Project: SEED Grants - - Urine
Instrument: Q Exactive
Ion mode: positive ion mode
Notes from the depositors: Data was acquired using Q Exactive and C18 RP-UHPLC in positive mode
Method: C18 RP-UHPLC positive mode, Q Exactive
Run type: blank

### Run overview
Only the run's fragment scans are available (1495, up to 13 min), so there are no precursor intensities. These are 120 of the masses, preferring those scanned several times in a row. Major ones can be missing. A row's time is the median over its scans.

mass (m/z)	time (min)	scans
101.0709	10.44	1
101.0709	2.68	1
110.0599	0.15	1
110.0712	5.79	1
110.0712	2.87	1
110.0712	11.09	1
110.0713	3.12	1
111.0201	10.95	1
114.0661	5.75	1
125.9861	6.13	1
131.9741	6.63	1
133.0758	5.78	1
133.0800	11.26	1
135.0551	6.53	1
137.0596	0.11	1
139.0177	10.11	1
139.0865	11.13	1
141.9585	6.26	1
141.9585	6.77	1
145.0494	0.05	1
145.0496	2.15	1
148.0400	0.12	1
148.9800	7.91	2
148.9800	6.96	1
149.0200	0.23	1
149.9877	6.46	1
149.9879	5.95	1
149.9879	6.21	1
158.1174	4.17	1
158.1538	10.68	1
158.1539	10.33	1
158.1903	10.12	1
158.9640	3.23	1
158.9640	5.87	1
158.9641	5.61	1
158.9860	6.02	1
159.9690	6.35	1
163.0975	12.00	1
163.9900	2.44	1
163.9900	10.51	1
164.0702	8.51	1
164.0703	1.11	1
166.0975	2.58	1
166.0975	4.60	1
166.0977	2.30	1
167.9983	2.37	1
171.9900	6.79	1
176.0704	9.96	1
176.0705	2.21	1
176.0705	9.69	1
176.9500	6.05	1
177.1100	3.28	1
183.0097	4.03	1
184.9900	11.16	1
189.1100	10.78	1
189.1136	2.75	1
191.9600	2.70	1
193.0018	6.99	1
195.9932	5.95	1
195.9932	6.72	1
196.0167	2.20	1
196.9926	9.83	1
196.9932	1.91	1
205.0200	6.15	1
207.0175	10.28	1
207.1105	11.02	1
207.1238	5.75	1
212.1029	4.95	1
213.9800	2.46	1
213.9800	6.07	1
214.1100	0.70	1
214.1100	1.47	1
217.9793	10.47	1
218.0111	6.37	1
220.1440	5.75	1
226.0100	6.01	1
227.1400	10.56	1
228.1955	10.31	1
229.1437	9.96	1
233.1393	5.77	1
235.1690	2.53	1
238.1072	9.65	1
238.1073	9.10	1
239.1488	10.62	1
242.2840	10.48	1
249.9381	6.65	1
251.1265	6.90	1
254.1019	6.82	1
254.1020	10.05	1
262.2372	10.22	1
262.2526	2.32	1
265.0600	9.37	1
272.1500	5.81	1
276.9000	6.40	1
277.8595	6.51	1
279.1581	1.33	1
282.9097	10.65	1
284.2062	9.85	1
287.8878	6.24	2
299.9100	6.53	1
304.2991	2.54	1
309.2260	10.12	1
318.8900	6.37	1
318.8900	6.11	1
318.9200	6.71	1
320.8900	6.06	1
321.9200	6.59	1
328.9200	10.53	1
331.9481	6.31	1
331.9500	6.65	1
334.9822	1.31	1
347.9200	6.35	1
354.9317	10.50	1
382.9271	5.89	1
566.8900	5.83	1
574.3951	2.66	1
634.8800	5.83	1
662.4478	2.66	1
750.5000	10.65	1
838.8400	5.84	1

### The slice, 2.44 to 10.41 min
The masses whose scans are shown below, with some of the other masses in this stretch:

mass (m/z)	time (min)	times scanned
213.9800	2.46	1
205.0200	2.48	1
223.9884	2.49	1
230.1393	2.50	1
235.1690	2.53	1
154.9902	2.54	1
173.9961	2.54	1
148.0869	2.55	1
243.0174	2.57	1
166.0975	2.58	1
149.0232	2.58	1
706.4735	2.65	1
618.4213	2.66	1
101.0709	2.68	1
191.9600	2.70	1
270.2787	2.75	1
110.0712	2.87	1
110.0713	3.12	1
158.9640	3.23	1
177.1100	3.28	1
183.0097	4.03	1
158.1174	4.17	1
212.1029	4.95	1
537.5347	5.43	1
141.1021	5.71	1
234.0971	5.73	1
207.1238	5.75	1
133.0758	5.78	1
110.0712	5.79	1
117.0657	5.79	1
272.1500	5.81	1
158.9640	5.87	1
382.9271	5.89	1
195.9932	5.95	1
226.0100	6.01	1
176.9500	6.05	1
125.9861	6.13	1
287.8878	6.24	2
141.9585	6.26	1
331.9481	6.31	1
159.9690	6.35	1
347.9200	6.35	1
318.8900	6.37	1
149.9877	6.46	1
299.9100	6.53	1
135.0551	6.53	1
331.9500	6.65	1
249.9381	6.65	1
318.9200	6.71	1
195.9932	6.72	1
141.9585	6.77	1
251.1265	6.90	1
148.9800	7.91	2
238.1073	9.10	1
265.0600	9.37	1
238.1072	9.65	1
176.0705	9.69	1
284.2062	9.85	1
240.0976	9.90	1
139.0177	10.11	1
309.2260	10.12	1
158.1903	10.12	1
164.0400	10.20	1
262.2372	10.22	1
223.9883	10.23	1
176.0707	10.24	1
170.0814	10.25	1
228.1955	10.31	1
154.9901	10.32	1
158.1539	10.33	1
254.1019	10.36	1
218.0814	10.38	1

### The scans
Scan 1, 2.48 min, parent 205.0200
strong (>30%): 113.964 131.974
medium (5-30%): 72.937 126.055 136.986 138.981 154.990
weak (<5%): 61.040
Likely inorganic or metal-containing ion.

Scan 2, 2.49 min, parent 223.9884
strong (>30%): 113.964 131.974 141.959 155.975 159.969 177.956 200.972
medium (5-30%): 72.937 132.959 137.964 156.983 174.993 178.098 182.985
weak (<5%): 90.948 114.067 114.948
Likely inorganic or metal-containing ion.

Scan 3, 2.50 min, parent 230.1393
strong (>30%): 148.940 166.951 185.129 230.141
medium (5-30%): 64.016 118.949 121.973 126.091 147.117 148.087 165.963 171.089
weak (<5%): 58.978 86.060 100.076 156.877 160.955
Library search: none. No confident formula. By mass alone: 126.091 C7H12NO+.

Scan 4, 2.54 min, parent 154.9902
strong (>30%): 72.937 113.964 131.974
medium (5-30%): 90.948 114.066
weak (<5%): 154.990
Likely inorganic or metal-containing ion.

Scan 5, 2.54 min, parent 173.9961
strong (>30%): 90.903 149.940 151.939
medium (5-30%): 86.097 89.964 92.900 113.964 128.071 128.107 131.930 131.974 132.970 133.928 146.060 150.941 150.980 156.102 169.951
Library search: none. No confident formula.

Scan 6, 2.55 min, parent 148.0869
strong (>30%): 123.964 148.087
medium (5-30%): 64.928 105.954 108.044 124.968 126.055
Best ion formula, uncertain: C8H10N3+. The call may need more than this one scan. Some main peaks are unassigned, so the spectrum may be mixed.

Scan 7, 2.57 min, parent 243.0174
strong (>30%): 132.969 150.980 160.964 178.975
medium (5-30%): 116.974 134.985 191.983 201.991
Likely inorganic or metal-containing ion.

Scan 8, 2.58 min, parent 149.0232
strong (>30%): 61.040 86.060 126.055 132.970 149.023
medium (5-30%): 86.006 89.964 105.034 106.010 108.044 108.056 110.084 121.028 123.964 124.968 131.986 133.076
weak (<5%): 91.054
Best ion formula, uncertain: C8H5O3+. The call may need more than this one scan.

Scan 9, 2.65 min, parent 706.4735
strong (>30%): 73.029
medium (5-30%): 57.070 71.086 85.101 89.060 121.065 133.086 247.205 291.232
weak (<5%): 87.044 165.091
Likely formula C36H64O12 ([M+NH4]+, ion C36H68NO12+).
Peak assignments: 57.070: C4H9+; 71.086: C5H11+; 73.029: C3H5O2+; 85.101: C6H13+; 87.044: C4H7O2+; 89.060: C4H9O2+; 121.065: C8H9O+; 133.086: C6H13O3+; 165.091: C10H13O2+; 247.205: C17H27O+; 291.232: C19H31O2+
Chance of each structure for C36H64O12 [M+NH4]+: CCCCCCCCCc1ccc(OCCOCCOCCOCCOCCOCCOCCOCCOCCOCCOC=O)cc1 (in silico) 0.15; CCCCCCCCCc1ccc(OCCOCCOCCOCCOCCOCCOCCOCCOCCOCC(=O)OC)cc1 0.08; CCCCCCCCCc1ccc(OCCOCCOCCOCCOCCOCCOCCOCCOCCOCCC(=O)O)cc1 0.07; other 0.70

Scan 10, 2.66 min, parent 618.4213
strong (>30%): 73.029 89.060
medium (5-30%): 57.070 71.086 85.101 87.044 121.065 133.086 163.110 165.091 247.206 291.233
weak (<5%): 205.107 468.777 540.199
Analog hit: Nonoxynol-9 | CCCCCCCCCc1ccc(OCCOCCOCCOCCOCCOCCOCCOCCOCCO)cc1 | [M+NH4]+ | delta -16.0313 | -CH4. (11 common, 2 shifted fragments) Likely C32H56O10, observed as [M+NH4]+. The formula is firmer than the structure.
Peak assignments: 57.070: C4H9+; 71.086: C5H11+; 73.029: C3H5O2+; 85.101: C6H13+; 87.044: C4H7O2+; 89.060: C4H9O2+; 121.065: C8H9O+; 133.086: C6H13O3+; 165.091: C10H13O2+; 205.107: C9H17O5+; 247.206: C17H27O+; 291.233: C19H31O2+

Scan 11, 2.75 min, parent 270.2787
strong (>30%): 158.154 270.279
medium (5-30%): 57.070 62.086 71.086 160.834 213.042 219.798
Likely formula C17H35NO ([M+H]+, ion C17H36NO+).
Peak assignments: 57.070: C4H9+; 71.086: C5H11+; 158.154: C9H20NO+; 270.279: precursor
Chance of each structure for C17H35NO [M+H]+: N,N-bis(2-ethylhexyl)formamide, CCCCC(CC)CN(C=O)CC(CC)CCCC 0.14; N,N-dioctylformamide, CCCCCCCCN(C=O)CCCCCCCC 0.06; N-octylnonanamide, CCCCCCCCNC(=O)CCCCCCCC 0.04; other 0.76

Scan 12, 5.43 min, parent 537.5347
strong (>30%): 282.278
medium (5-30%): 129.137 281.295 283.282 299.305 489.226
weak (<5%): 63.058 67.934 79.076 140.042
Likely formula C34H68N2O2 ([M+H]+, ion C34H69N2O2+). Class: Fatty Acyls.
Peak assignments: 281.295: C18H37N2+; 282.278: C18H36NO+; 299.305: C18H39N2O+
Chance of each structure for C34H68N2O2 [M+H]+: N-[2-(hexadecanoylamino)ethyl]hexadecanamide, CCCCCCCCCCCCCCCC(=O)NCCNC(=O)CCCCCCCCCCCCCCC 0.58; other 0.42

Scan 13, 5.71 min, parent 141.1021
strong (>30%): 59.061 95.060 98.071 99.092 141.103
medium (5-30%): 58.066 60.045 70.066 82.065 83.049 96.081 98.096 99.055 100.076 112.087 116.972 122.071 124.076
The ion is C7H13N2O+.
Peak assignments: 58.066: C3H8N+; 59.061: C2H7N2+; 60.045: C2H6NO+; 70.066: C4H8N+; 82.065: C5H8N+; 83.049: C5H7O+; 95.060: C5H7N2+; 96.081: C6H10N+; 98.096: C6H12N+; 99.055: C4H7N2O+; 99.092: C5H11N2+; 100.076: C5H10NO+; 124.076: C7H10NO+; 141.103: precursor

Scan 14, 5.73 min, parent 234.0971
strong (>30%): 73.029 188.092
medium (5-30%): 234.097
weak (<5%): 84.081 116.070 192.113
The ion is C9H16NO6+. Class: Carboxylic acids and derivatives.
Peak assignments: 73.029: C3H5O2+; 84.081: C5H10N+; 116.070: C5H10NO2+; 188.092: C8H14NO4+; 234.097: precursor
Chance of each structure for C9H15NO6 [M+H]+: 2-[bis(2-formyloxyethyl)amino]ethyl formate, O=COCCN(CCOC=O)CCOC=O 0.42; 3-[bis(2-formyloxyethyl)amino]propanoic acid, O=COCCN(CCOC=O)CCC(=O)O 0.05; 3-[bis(2-carboxyethyl)amino]propanoic acid, O=C(O)CCN(CCC(=O)O)CCC(=O)O 0.04; other 0.49

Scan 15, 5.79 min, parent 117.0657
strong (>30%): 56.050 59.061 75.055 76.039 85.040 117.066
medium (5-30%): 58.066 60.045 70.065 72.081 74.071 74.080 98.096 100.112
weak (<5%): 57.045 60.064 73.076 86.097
The ion is C4H9N2O2+.
Peak assignments: 56.050: C3H6N+; 57.045: C2H5N2+; 58.066: C3H8N+; 59.061: C2H7N2+; 60.045: C2H6NO+; 73.076: C3H9N2+; 75.055: C2H7N2O+; 76.039: C2H6NO2+; 85.040: C3H5N2O+; 117.066: precursor

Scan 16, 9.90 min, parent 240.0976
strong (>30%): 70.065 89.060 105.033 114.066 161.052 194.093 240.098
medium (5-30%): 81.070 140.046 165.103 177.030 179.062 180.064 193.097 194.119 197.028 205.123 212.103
Best ion formula, uncertain: C10H14N3O4+.
Peak assignments: 70.065: C4H8N+; 81.070: C6H9+; 89.060: C4H9O2+; 105.033: C7H5O+; 114.066: C4H8N3O+; 140.046: C5H6N3O2+; 165.103: C9H13N2O+; 177.030: C8H5N2O3+; 194.093: C9H12N3O2+; 212.103: C9H14N3O3+; 240.098: precursor

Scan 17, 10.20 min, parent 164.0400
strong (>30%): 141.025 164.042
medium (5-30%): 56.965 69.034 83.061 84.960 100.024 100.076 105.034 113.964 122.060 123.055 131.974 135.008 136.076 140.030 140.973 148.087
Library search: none. No confident formula. Precursor loses CH2O2 + H2O to 100.024.

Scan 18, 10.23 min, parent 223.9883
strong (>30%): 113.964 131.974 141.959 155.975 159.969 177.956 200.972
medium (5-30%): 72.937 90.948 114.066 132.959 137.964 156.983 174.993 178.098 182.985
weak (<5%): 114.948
Likely inorganic or metal-containing ion.

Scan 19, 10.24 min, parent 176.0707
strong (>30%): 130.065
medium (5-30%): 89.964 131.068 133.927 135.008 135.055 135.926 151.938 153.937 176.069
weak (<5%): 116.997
Tentatively Indole-3-acetic acid, O=C(O)Cc1c[nH]c2ccccc12 or a related isomer (C10H9NO2, [M+H]+). Class: Indoles and derivatives.
Peak assignments: 130.065: C9H8N+; 176.069: precursor
Chance of each structure for C10H9NO2 [M+H]+: Indole-3-acetic acid, O=C(O)Cc1c[nH]c2ccccc12 0.38; other 0.62

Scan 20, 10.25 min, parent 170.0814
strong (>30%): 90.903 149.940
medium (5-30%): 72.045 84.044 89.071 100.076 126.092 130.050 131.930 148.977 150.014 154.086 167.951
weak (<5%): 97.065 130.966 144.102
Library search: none. No confident formula. By mass alone: 154.086 C8H12NO2+, 130.050 C5H8NO3+, 126.092 C7H12NO+, 100.076 C5H10NO+, 89.071 C3H9N2O+, 84.044 C4H6NO+, 72.045 C3H6NO+.

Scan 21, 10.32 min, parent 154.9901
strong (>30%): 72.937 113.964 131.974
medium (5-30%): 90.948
Likely inorganic or metal-containing ion.

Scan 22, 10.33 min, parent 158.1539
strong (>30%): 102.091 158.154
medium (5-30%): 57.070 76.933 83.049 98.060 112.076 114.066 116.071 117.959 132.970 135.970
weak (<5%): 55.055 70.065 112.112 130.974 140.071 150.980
Likely formula C9H19NO ([M+H]+, ion C9H20NO+).
Peak assignments: 55.055: C4H7+; 57.070: C4H9+; 70.065: C4H8N+; 83.049: C5H7O+; 102.091: C5H12NO+; 112.112: C7H14N+; 158.154: precursor

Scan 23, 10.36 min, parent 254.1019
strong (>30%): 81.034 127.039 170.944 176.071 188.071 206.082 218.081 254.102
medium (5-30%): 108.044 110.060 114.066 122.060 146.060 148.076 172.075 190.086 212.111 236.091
Best ion formula, uncertain: C12H16NO5+. The call may need more than this one scan.
Peak assignments: 81.034: C5H5O+; 108.044: C6H6NO+; 110.060: C6H8NO+; 122.060: C7H8NO+; 127.039: C6H7O3+; 146.060: C9H8NO+; 148.076: C9H10NO+; 172.075: C11H10NO+; 176.071: C10H10NO2+; 188.071: C11H10NO2+; 190.086: C11H12NO2+; 206.082: C11H12NO3+; 218.081: C12H12NO3+; 236.091: C12H14NO4+; 254.102: precursor

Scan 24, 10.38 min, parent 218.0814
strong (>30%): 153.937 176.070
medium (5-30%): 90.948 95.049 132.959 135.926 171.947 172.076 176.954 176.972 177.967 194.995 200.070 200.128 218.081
Best ion formula, uncertain: C12H12NO3+. The call may need more than this one scan. Some main peaks are unassigned, so the spectrum may be mixed.

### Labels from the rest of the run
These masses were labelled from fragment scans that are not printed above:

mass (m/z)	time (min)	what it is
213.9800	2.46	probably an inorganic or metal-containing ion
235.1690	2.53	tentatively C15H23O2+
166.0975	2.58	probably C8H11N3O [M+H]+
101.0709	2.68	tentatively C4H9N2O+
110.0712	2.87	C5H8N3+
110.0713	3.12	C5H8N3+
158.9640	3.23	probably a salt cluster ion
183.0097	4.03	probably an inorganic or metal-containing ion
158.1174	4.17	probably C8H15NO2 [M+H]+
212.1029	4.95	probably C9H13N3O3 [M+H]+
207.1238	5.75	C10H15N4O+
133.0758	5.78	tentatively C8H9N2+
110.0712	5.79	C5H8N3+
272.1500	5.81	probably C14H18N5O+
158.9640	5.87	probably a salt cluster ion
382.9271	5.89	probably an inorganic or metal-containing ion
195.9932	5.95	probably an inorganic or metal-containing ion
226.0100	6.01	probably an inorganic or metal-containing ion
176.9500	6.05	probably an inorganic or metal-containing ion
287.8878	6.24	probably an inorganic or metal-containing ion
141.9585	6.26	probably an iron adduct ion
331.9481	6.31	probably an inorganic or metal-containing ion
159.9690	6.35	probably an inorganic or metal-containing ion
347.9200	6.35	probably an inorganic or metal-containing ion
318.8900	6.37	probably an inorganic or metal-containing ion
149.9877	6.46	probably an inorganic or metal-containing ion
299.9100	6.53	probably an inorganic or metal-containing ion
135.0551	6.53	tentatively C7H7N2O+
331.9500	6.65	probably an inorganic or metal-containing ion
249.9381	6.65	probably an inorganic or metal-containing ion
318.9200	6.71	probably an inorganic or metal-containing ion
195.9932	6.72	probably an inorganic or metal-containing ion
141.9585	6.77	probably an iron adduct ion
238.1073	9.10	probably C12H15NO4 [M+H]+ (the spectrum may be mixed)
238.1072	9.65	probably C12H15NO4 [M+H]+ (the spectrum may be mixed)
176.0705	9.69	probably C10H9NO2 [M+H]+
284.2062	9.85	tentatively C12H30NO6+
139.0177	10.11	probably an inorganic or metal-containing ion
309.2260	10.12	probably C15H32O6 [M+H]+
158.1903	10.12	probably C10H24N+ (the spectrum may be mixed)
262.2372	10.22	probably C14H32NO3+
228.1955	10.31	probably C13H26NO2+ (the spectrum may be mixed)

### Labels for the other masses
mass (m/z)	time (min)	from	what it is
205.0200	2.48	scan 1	probably an inorganic or metal-containing ion
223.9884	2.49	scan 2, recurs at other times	probably an inorganic or metal-containing ion (perhaps background, or a peak's tail)
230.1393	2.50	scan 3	unlabelled
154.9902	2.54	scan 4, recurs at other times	probably an inorganic or metal-containing ion (perhaps background, or a peak's tail)
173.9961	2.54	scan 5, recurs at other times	unlabelled (perhaps background, or a peak's tail)
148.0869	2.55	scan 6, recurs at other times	tentatively C8H10N3+ (the spectrum may be mixed) (perhaps background, or a peak's tail)
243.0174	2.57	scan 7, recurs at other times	probably an inorganic or metal-containing ion (perhaps background, or a peak's tail)
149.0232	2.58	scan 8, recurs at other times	tentatively C8H5O3+ (perhaps background, or a peak's tail)
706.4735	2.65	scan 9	probably C36H64O12 [M+NH4]+, in a PEG-type series, so probably a contaminant
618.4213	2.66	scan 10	probably C32H56O10 [M+NH4]+, in a PEG-type series, so probably a contaminant
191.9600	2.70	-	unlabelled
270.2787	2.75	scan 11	probably C17H35NO [M+H]+
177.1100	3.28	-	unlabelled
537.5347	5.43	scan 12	probably C34H68N2O2 [M+H]+
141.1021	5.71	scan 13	C7H13N2O+
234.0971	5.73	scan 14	C9H16NO6+
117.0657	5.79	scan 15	C4H9N2O2+
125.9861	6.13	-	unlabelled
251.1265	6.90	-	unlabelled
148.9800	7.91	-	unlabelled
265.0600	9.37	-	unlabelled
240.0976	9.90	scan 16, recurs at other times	tentatively C10H14N3O4+ (perhaps background, or a peak's tail)
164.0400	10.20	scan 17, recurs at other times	unlabelled (perhaps background, or a peak's tail)
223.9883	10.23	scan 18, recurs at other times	probably an inorganic or metal-containing ion (perhaps background, or a peak's tail)
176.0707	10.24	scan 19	tentatively Indole-3-acetic acid or an isomer, C10H9NO2 [M+H]+
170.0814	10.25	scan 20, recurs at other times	unlabelled (perhaps background, or a peak's tail)
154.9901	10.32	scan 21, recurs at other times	probably an inorganic or metal-containing ion (perhaps background, or a peak's tail)
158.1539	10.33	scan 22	probably C9H19NO [M+H]+
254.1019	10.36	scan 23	tentatively C12H16NO5+
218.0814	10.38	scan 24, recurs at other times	tentatively C12H12NO3+ (the spectrum may be mixed) (perhaps background, or a peak's tail)